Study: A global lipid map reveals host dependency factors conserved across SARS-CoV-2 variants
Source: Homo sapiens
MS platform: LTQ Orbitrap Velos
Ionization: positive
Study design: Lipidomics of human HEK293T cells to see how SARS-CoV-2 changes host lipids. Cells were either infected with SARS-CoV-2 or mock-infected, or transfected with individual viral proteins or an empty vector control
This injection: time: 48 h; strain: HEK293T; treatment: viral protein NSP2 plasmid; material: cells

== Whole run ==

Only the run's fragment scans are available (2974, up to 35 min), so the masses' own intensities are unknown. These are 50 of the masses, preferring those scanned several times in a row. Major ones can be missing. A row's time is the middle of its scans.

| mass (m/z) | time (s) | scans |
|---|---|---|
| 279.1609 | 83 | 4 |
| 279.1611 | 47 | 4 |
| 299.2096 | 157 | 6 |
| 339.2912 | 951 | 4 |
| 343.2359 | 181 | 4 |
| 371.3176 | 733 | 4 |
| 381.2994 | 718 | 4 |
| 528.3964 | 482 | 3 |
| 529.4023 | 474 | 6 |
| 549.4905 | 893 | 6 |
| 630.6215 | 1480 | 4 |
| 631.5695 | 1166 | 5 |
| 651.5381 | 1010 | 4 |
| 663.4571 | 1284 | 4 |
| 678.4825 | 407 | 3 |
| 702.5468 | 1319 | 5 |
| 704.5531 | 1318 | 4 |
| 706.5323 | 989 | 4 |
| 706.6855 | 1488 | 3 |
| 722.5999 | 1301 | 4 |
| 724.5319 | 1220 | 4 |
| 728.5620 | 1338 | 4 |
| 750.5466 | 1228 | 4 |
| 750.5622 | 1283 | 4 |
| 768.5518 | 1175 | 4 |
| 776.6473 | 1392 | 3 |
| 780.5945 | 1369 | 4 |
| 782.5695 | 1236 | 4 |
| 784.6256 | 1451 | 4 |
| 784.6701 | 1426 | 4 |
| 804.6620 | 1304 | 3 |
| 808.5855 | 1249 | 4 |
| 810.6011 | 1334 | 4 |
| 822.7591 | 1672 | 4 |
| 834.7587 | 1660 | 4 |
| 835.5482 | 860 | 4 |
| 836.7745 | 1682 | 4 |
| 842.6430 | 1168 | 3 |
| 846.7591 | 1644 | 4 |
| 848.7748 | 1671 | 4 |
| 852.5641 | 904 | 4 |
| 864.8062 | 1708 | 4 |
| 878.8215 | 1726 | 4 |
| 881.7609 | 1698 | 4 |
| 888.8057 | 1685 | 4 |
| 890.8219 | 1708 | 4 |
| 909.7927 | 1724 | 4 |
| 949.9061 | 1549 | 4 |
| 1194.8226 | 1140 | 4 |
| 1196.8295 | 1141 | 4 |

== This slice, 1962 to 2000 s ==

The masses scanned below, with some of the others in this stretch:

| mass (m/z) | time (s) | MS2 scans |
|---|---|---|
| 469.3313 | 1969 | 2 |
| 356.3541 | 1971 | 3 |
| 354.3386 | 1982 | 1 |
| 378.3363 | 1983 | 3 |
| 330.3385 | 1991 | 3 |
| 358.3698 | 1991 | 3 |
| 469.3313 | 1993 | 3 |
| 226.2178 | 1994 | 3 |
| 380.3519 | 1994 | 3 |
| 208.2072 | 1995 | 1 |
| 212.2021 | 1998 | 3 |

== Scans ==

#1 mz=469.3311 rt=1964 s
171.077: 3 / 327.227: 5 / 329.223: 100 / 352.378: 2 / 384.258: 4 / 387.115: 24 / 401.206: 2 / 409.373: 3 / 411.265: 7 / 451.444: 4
Ion formula probably C28H46NaO4+. A better scan would help confirm this.

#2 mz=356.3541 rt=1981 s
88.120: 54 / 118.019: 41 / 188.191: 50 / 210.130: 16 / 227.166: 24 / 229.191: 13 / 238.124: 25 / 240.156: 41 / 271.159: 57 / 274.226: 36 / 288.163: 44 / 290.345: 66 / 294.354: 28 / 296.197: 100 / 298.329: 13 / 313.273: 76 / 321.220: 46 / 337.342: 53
Composition C22H46NO2+; not identified further. Much of the strong signal is not assigned to this ion.

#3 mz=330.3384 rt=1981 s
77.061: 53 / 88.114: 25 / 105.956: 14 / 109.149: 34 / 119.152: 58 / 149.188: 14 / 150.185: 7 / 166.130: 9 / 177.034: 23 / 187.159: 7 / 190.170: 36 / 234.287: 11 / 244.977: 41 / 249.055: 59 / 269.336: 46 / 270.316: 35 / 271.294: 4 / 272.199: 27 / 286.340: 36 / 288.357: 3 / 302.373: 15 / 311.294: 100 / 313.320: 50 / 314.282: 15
Ion formula probably C20H44NO2+. Much of the strong signal is not assigned to this ion.

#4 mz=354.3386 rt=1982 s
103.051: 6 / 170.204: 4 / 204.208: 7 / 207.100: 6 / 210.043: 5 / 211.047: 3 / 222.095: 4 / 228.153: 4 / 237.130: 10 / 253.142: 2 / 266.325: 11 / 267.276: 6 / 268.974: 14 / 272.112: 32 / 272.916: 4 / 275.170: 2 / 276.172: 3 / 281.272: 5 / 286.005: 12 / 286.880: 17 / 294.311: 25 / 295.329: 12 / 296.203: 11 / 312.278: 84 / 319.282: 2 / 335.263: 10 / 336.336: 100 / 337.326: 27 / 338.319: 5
Ion formula probably C22H44NO2+. Much of the strong signal is not assigned to this ion.

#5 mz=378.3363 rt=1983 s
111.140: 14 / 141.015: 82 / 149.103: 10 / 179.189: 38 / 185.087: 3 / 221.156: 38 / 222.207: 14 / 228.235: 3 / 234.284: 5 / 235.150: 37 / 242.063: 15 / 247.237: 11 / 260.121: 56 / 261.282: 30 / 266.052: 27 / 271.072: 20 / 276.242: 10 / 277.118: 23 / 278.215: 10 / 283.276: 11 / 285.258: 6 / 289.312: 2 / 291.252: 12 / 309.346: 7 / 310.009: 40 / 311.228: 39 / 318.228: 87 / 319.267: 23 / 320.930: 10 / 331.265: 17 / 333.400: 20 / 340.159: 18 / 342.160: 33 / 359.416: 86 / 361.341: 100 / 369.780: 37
Composition C22H45NNaO2+; not identified further. Another ion of the same compound would help confirm this. Much of the strong signal is not assigned to this ion.

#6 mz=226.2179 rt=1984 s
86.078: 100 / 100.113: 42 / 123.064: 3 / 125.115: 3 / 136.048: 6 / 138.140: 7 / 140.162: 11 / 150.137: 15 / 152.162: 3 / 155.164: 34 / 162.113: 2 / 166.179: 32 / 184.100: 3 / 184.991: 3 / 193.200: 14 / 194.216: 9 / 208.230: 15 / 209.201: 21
Ion formula probably C14H28NO+. A better scan would help confirm this. Much of the strong signal is not assigned to this ion.

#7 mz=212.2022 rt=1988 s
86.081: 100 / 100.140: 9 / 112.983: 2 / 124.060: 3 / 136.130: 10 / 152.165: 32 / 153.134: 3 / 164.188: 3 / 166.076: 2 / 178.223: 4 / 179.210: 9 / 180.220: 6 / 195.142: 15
Ion formula probably C13H26NO+. Much of the strong signal is not assigned to this ion.

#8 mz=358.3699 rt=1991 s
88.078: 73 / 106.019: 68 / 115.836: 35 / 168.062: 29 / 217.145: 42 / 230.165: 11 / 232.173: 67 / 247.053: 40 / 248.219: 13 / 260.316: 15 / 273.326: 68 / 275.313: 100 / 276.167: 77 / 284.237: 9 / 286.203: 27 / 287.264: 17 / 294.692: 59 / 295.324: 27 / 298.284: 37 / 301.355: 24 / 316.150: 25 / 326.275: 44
Ion formula probably C22H48NO2+. Much of the strong signal is not assigned to this ion.

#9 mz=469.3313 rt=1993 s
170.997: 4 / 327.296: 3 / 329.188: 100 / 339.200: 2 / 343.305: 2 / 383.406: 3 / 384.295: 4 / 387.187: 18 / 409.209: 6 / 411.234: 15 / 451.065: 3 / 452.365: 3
Ion formula probably C28H46NaO4+. A better scan would help confirm this. Much of the strong signal is not assigned to this ion.

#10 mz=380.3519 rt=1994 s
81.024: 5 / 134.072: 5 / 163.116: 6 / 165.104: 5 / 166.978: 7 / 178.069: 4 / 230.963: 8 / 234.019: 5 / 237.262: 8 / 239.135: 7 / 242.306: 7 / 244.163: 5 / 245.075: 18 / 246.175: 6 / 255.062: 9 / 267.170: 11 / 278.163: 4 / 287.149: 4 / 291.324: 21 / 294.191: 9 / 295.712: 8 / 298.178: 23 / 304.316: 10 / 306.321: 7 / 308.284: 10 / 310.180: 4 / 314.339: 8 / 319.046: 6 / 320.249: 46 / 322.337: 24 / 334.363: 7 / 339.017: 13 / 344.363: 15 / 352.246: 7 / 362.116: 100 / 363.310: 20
Ion formula probably C22H47NNaO2+. Another ion of the same compound would help confirm this. Much of the strong signal is not assigned to this ion.

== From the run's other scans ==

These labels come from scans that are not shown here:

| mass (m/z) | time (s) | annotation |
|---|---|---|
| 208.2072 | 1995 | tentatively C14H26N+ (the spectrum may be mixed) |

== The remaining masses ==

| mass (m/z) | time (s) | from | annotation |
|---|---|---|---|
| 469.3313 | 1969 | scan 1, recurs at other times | tentatively C28H46NaO4+ (perhaps background, or a peak's tail) |
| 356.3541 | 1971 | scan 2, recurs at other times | probably C22H46NO2+ (the spectrum may be mixed) (perhaps background, or a peak's tail) |
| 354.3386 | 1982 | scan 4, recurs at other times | tentatively C22H44NO2+ (the spectrum may be mixed) (perhaps background, or a peak's tail) |
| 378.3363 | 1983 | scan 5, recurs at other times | probably C22H45NNaO2+ (the spectrum may be mixed) (perhaps background, or a peak's tail) |
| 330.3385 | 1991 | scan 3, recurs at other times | tentatively C20H44NO2+ (the spectrum may be mixed) (perhaps background, or a peak's tail) |
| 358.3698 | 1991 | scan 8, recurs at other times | tentatively C22H48NO2+ (the spectrum may be mixed) (perhaps background, or a peak's tail) |
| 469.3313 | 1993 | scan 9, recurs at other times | tentatively C28H46NaO4+ (the spectrum may be mixed) (perhaps background, or a peak's tail) |
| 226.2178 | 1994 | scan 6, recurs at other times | tentatively C14H28NO+ (the spectrum may be mixed) (perhaps background, or a peak's tail) |
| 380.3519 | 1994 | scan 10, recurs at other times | tentatively C22H47NNaO2+ (the spectrum may be mixed) (perhaps background, or a peak's tail) |
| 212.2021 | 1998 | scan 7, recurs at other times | tentatively C13H26NO+ (the spectrum may be mixed) (perhaps background, or a peak's tail) |